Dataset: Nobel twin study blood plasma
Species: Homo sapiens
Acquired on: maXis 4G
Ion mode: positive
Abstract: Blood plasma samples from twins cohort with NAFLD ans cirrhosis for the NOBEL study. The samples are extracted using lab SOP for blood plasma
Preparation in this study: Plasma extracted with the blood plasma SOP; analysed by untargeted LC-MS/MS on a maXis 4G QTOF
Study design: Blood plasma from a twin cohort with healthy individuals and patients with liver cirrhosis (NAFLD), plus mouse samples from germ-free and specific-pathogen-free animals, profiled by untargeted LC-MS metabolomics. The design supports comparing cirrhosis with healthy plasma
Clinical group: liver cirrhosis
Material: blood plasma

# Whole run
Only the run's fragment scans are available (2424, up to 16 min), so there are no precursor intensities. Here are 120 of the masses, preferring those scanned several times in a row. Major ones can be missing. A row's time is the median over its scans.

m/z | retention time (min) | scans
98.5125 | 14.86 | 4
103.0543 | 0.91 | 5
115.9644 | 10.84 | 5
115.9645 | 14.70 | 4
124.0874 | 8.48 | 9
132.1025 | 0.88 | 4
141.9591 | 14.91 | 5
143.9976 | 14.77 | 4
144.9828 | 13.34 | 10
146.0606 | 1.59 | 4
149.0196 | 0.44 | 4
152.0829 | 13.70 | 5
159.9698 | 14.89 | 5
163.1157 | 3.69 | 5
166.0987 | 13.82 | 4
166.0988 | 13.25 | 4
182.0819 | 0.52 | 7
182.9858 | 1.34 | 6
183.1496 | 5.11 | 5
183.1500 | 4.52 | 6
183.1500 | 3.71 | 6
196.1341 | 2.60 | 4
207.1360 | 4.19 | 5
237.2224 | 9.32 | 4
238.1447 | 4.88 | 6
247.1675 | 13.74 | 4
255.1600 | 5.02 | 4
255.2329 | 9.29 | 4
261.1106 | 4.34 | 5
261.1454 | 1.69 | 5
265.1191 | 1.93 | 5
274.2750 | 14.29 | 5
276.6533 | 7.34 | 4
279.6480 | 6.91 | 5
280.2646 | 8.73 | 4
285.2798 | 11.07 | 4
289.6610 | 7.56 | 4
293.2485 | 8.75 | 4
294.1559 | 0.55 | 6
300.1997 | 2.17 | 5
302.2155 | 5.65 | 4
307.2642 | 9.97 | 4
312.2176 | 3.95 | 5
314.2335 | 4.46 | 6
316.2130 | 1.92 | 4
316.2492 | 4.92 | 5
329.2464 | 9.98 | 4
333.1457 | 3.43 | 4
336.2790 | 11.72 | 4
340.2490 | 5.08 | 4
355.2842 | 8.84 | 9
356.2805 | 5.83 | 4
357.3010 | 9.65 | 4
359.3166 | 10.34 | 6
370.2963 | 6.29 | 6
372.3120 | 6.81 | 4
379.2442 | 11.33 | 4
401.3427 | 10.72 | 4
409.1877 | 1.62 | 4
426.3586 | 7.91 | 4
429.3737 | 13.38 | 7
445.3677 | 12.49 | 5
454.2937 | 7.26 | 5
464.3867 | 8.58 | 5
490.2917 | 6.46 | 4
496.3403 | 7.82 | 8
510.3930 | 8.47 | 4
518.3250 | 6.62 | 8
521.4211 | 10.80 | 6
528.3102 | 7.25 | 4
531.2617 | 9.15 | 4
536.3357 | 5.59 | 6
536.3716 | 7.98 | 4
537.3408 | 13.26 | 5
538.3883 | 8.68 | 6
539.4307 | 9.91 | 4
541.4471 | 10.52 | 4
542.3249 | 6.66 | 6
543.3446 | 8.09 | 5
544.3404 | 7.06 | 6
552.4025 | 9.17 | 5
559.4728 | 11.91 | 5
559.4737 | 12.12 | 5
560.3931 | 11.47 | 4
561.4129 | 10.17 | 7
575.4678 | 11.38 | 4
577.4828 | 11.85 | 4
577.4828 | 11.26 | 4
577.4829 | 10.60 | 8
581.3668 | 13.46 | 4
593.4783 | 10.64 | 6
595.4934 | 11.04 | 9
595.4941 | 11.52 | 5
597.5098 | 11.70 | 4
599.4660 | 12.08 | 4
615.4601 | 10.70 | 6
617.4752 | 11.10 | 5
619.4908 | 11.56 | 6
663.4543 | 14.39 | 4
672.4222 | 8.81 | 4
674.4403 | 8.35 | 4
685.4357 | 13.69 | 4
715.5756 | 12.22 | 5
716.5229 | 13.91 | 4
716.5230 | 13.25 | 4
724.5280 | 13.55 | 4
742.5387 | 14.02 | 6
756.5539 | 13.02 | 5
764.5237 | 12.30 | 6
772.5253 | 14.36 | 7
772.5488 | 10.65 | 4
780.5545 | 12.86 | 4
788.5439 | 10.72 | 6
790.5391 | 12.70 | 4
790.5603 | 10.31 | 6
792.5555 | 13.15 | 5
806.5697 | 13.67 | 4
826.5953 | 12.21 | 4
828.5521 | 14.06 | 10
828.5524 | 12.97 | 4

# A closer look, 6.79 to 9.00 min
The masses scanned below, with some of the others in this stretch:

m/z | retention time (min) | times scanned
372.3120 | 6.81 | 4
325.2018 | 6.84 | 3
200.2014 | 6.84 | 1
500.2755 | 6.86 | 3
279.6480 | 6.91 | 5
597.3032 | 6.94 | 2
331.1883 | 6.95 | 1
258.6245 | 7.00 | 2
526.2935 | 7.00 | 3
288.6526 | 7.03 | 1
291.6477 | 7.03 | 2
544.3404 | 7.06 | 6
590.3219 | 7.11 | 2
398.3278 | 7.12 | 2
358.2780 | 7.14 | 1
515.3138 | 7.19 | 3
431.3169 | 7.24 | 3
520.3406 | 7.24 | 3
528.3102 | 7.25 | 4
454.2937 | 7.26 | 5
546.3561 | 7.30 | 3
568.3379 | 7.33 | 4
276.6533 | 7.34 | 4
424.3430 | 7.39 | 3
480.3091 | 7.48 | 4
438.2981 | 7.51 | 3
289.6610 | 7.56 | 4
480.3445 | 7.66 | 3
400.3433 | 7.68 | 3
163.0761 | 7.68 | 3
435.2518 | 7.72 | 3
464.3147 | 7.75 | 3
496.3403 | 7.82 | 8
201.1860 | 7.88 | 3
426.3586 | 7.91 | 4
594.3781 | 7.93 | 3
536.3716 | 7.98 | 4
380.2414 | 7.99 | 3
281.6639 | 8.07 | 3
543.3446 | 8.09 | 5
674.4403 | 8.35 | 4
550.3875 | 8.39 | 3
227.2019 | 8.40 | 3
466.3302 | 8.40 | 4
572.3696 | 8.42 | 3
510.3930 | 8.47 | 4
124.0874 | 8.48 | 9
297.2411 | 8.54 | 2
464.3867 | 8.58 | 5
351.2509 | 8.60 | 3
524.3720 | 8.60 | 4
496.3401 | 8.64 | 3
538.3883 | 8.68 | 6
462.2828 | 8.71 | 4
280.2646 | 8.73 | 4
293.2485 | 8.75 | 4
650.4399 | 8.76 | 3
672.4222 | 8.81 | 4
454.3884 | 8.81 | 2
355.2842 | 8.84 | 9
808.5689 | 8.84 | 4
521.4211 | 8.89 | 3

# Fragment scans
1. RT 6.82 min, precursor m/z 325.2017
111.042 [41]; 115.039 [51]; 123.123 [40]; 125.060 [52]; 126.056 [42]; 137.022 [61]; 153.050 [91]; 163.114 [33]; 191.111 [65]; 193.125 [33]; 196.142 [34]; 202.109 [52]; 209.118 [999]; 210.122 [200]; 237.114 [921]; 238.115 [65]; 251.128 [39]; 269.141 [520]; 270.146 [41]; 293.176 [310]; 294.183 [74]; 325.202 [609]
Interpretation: Ion C18H29O5+, likely [M+H]+ of C18H28O5; structure open. Confidence 0.80.
Peaks: 325.202 C18H29O5+ precursor | 293.176 C17H25O4+ (CH4O lost) | 237.114 C13H17O4+ (C5H12O lost) | 209.118 C12H17O3+ | 125.060 C7H9O2+ | 115.039 C5H7O3+

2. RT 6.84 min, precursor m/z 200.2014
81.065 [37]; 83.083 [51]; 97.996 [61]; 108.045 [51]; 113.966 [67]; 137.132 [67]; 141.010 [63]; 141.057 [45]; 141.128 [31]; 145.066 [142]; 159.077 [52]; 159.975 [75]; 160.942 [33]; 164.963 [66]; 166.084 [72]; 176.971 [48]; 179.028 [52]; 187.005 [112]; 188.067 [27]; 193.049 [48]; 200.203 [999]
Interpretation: The ion is C12H26NO+. A better scan would help confirm this.

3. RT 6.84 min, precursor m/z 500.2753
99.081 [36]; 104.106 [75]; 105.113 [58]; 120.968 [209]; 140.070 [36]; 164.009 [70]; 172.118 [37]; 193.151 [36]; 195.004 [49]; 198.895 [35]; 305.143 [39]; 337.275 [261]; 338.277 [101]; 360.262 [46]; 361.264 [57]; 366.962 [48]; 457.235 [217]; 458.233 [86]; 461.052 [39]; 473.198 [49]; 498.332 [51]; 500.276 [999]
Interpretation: Likely the lipid LPE 18:2 (C23H44NO7P, [M+Na]+).

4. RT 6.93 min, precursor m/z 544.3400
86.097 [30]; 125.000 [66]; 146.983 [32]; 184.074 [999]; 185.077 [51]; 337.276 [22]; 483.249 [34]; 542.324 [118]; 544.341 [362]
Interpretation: A weak lead: LPC 20:4, C28H50NO7P, [M+H]+. Confidence 0.52.
Peaks: 544.341 C28H51NO7P+ precursor | 184.074 C5H15NO4P+ | 125.000 C2H6O4P+

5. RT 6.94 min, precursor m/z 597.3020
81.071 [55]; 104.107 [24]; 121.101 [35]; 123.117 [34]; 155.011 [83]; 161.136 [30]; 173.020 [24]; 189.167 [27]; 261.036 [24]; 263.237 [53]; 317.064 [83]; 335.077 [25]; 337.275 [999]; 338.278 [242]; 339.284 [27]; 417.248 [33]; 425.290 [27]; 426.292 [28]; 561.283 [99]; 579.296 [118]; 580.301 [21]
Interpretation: Lipid LPI 18:2 (C27H49O12P, [M+H]+); chains and positions are not fixed. Confidence 0.90.
Peaks: 579.296 C27H48O11P+ (H2O lost) | 561.283 C27H46O10P+ (2 H2O lost) | 337.275 C21H37O3+ | 317.064 C9H18O10P+ | 263.237 C18H31O+ | 155.011 C3H8O5P+ | 81.071 C6H9+

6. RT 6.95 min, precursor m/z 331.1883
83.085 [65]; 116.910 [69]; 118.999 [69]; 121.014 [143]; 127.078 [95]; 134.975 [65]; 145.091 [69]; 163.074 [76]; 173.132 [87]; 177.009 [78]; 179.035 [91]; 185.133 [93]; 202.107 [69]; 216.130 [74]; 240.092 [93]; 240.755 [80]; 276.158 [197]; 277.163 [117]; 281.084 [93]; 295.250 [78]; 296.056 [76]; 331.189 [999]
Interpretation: Best ion formula, uncertain: C18H28NaO4+. A better scan would help confirm this.

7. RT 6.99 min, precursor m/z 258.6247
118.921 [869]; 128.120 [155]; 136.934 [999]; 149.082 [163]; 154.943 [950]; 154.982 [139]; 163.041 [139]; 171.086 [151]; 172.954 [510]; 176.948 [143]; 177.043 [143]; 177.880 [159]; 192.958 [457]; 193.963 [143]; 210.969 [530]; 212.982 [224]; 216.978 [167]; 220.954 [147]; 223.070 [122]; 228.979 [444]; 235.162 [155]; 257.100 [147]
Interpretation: Likely inorganic or metal-containing ion. Confidence 0.80.

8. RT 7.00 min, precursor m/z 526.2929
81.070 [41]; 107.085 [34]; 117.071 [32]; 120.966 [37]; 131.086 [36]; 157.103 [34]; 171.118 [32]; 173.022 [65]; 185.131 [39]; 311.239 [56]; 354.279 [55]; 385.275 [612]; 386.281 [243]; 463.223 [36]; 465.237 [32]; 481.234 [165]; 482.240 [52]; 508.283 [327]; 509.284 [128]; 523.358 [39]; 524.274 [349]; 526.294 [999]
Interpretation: LPE 22:6, C27H44NO7P, [M+H]+; lysophosphatidylethanolamine by its class-specific fragments.
Peaks: 526.294 C27H45NO7P+ precursor | 508.283 C27H43NO6P+ (H2O lost) | 481.234 C25H38O7P+ (C2H7N lost) | 463.223 C25H36O6P+ | 385.275 C25H37O3+ | 311.239 C22H31O+ | 173.022 C3H10O6P+ | 171.118 C13H15+ | 131.086 C10H11+ | 107.085 C8H11+ | 81.070 C6H9+

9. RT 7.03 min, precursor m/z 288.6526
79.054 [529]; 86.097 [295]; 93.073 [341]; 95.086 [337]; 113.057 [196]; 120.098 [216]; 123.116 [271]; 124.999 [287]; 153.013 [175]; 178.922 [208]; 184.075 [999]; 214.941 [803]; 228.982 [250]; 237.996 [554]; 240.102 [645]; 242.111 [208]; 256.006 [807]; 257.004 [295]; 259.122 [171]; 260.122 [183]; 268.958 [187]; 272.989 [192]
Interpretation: Low-mass fragments fit 86.097 C5H12N+, 79.054 C6H7+.

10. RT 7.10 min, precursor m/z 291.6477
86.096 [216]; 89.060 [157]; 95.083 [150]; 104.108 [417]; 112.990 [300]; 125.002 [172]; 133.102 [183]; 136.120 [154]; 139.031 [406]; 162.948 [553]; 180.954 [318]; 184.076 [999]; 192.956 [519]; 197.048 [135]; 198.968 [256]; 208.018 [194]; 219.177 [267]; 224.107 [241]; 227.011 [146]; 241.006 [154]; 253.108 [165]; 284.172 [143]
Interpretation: Low-mass fragments fit 89.060 C4H9O2+, 86.096 C5H12N+.

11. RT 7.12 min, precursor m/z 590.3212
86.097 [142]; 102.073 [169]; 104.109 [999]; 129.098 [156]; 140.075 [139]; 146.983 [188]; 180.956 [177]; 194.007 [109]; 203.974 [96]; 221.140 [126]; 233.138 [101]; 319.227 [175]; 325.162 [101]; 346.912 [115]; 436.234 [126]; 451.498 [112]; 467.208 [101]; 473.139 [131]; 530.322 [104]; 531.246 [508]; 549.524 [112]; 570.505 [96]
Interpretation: Losses from the precursor: C3H9N to 531.246. Low-mass fragments fit 86.097 C5H12N+.

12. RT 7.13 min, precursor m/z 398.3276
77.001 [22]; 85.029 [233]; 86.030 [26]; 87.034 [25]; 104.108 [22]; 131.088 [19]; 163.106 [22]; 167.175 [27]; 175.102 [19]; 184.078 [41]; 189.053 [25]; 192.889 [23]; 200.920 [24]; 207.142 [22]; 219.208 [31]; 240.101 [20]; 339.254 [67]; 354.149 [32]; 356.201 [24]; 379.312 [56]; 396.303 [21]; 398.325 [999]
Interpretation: Losses from the precursor: C3H9N to 339.254. Low-mass fragments fit 104.108 C5H14NO+, 85.029 C4H5O2+.

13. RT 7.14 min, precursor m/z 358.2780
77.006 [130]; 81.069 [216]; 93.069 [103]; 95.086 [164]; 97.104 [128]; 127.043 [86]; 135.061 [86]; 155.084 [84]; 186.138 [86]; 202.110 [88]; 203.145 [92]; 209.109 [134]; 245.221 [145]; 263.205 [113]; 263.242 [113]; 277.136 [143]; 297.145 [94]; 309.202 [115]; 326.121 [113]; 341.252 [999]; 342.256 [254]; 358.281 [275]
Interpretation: Best ion formula, uncertain: C20H40NO2S+.

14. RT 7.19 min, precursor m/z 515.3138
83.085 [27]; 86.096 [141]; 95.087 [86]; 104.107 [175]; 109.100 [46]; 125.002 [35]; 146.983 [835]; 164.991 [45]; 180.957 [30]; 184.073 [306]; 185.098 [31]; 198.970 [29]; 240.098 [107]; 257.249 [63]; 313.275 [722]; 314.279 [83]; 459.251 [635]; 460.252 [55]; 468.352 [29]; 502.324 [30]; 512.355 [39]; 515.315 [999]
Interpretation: Losses from the precursor: C4H8 to 459.251. Low-mass fragments fit 104.107 C5H14NO+, 86.096 C5H12N+.

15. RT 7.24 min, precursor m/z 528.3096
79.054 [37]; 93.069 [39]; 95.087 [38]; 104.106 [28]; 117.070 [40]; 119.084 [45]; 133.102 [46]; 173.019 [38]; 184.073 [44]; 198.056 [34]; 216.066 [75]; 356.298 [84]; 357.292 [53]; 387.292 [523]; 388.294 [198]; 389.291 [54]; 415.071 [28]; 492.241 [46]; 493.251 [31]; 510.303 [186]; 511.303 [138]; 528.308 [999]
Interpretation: Best ion formula, uncertain: C27H47NO7P+. Confidence 0.89. Class: Glycerophospholipids.
Peaks: 528.308 C27H47NO7P+ precursor | 387.292 C25H39O3+ | 356.298 C24H38NO+ | 216.066 C12H10NO3+ | 198.056 C12H8NO2+ | 184.073 C5H15NO4P+ | 133.102 C10H13+ | 117.070 C9H9+ | 104.106 C5H14NO+ | 95.087 C7H11+ | 93.069 C7H9+ | 79.054 C6H7+

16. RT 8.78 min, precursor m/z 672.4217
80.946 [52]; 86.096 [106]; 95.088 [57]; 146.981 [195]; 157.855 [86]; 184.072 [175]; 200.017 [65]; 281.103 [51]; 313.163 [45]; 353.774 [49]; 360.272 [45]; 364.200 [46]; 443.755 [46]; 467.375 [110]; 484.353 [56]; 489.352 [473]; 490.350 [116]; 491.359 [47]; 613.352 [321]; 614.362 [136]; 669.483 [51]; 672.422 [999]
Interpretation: Likely the lipid PC 25:1;O (C33H64NO9P, [M+Na]+). Confidence 0.74.
Peaks: 672.422 C33H64NNaO9P+ precursor | 613.352 C30H55NaO9P+ (C3H9N lost) | 490.350 C27H49NNaO5+ | 489.352 C30H50O3P+ | 484.353 C25H52NNaO4P+ | 467.375 C28H51O5+ | 313.163 C14H26NaO6+ | 281.103 C14H17O6+ | 200.017 C5H7NNaO6+ | 146.981 C2H5NaO4P+ | 86.096 C5H12N+

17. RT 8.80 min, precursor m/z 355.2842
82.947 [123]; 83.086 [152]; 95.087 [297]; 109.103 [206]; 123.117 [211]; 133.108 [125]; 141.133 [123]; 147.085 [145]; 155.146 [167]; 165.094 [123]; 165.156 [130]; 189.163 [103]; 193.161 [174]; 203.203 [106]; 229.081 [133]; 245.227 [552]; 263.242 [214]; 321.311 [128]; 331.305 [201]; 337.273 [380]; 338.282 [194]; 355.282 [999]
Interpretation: Losses from the precursor: H2O to 337.273. Low-mass fragments fit 123.117 C9H15+, 95.087 C7H11+, 83.086 C6H11+.

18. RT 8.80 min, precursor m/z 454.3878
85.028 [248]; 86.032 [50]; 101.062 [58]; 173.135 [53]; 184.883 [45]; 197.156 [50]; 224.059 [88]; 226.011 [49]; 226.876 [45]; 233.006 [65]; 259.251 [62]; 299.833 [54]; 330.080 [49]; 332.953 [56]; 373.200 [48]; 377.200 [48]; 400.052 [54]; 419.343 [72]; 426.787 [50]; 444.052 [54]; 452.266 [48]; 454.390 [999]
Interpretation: Best ion formula, uncertain: C27H52NO4+. A better scan would help confirm this.

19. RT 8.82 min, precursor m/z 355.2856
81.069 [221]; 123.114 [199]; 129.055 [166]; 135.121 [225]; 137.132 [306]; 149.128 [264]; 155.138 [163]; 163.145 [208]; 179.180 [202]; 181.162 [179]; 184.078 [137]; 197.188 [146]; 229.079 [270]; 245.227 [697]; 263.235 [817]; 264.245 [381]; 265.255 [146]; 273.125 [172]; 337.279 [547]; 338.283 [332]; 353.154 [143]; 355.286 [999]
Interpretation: The ion is C21H39O4+.

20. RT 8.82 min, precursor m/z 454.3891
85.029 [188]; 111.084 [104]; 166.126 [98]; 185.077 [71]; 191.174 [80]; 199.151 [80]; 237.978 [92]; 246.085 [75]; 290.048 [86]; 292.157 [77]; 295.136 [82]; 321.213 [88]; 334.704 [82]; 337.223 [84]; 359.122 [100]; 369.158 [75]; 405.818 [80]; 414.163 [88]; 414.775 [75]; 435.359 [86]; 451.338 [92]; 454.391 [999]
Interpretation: Best ion formula, uncertain: C27H52NO4+. A better scan would help confirm this.

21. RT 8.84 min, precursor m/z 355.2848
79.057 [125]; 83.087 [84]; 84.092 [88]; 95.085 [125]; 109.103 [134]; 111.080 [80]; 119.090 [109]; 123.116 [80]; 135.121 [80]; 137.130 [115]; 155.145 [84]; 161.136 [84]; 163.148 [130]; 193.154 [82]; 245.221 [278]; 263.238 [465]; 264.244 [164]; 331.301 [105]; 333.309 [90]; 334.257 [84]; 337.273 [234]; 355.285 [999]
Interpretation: Likely the lipid MG 18:2 (C21H38O4, [M+H]+).

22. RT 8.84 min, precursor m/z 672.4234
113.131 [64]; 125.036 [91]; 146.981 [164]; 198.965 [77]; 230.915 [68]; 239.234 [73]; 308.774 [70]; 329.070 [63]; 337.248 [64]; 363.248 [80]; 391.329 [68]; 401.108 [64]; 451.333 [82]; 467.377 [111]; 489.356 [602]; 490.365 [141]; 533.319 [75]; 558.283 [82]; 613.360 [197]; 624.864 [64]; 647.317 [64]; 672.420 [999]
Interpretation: A weak lead: PC 25:1;O, C33H64NO9P, [M+Na]+. Confidence 0.54.
Peaks: 672.420 C33H64NNaO9P+ precursor | 558.283 C25H46NNaO9P+ | 198.965 C3H4O8P+ | 146.981 C2H5NaO4P+

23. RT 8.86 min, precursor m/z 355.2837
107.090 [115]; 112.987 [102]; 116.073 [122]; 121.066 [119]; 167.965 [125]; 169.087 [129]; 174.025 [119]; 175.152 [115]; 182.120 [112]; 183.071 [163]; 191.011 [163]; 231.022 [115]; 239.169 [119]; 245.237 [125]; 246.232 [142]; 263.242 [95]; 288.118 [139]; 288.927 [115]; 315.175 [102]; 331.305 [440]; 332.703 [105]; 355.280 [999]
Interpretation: Low-mass fragments fit 121.066 C8H9O+.

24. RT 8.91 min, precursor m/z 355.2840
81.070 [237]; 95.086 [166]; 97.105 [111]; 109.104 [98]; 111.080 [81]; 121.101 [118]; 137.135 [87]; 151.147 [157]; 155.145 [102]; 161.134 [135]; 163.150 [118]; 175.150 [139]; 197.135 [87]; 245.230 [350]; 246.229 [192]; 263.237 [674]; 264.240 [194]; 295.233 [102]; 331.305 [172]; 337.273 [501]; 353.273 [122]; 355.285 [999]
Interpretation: Likely the lipid MG 18:2 (C21H38O4, [M+H]+).

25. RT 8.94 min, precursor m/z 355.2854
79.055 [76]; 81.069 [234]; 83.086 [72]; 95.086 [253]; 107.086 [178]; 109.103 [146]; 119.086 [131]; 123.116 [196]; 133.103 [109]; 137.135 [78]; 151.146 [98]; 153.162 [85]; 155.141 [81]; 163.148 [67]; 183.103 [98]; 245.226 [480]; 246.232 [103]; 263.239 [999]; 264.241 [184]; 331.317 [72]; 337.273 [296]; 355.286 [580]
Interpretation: The ion is C21H39O4+. A better scan would help confirm this.

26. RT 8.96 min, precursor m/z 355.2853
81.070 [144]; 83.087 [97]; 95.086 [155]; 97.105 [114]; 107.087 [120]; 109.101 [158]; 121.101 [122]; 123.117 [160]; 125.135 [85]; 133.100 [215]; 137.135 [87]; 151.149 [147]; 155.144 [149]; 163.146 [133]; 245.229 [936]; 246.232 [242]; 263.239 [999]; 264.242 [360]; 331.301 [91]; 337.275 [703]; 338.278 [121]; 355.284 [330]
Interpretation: Likely the lipid MG 18:2 (C21H38O4, [M+H]+). A better scan would help confirm this. Confidence 0.83.
Peaks: 355.284 C21H39O4+ precursor | 337.275 C21H37O3+ (H2O lost) | 263.239 C18H31O+ (C3H8O3 lost) | 155.144 C10H19O+ | 151.149 C11H19+ | 123.117 C9H15+ | 121.101 C9H13+ | 109.101 C8H13+ | 107.087 C8H11+ | 95.086 C7H11+ | 81.070 C6H9+

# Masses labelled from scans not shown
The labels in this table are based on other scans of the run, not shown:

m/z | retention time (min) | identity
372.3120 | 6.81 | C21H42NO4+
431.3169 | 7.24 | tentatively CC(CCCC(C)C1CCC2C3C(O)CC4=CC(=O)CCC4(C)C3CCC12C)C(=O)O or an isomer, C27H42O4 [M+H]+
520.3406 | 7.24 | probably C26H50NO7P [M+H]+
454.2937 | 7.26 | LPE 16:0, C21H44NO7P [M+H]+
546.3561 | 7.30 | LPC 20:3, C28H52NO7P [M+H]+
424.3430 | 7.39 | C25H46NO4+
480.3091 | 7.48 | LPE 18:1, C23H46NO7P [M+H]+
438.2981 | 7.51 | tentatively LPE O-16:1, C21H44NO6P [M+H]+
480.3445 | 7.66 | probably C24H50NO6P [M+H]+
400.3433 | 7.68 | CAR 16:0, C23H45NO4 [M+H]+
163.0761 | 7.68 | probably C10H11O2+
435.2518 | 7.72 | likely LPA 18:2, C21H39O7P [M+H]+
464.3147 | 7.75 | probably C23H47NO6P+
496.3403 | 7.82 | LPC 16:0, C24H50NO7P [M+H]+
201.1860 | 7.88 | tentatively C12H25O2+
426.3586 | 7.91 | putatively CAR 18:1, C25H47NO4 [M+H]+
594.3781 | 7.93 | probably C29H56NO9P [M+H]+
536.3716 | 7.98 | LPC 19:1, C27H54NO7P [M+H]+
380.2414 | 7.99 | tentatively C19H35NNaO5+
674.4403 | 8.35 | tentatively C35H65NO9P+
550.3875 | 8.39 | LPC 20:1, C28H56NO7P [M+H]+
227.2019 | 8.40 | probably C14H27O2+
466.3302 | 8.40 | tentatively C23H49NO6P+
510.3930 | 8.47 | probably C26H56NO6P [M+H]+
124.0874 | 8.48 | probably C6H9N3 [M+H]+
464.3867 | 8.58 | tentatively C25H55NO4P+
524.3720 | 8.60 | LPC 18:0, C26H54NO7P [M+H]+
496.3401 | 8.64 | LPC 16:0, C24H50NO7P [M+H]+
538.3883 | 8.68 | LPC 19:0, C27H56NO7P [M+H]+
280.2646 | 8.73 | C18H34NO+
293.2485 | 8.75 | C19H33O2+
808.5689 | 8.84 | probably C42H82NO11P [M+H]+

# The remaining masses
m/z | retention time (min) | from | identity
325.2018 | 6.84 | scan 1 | probably C18H28O5 [M+H]+
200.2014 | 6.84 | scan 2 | probably C12H26NO+
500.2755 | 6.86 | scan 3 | likely LPE 18:2, C23H44NO7P [M+Na]+
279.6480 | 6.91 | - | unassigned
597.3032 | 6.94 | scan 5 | LPI 18:2, C27H49O12P [M+H]+
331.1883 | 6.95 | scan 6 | tentatively C18H28NaO4+
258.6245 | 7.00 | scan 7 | probably an inorganic or metal-containing ion
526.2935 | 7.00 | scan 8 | LPE 22:6, C27H44NO7P [M+H]+
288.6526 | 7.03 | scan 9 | unassigned
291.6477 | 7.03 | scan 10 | unassigned
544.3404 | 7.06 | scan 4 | tentatively LPC 20:4, C28H50NO7P [M+H]+
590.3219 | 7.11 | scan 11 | unassigned
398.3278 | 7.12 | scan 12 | unassigned
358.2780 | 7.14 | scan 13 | tentatively C20H40NO2S+
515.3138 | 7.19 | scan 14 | unassigned
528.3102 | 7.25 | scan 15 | tentatively C27H47NO7P+
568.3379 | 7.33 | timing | probably [M+Na]+ of the molecule that gives 546.3561 (LPC 20:3)
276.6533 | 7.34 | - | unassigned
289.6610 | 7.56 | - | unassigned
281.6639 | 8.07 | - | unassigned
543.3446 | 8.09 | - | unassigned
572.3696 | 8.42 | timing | probably [M+Na]+ of the molecule that gives 550.3875 (LPC 20:1)
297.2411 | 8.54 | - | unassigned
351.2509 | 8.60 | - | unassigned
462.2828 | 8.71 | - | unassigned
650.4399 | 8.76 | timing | probably [M+H]+ of the molecule that gives 672.4222 (likely PC 25:1;O)
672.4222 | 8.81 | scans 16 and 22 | likely PC 25:1;O, C33H64NO9P [M+Na]+
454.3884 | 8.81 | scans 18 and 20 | tentatively C27H52NO4+
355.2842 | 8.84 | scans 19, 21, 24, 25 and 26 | likely MG 18:2, C21H38O4 [M+H]+
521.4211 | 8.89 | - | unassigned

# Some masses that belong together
- At 7.30 min, 2 masses probably come from one molecule, LPC 20:3 (C28H52NO7P): 546.3561 [M+H]+ and 568.3379 [M+Na]+.
- At 8.39 min, 2 masses probably come from one molecule, LPC 20:1 (C28H56NO7P): 550.3875 [M+H]+ and 572.3696 [M+Na]+.
- At 8.81 min, 2 masses probably come from one molecule, likely PC 25:1;O (C33H64NO9P): 672.4222 [M+Na]+ and 650.4399 [M+H]+.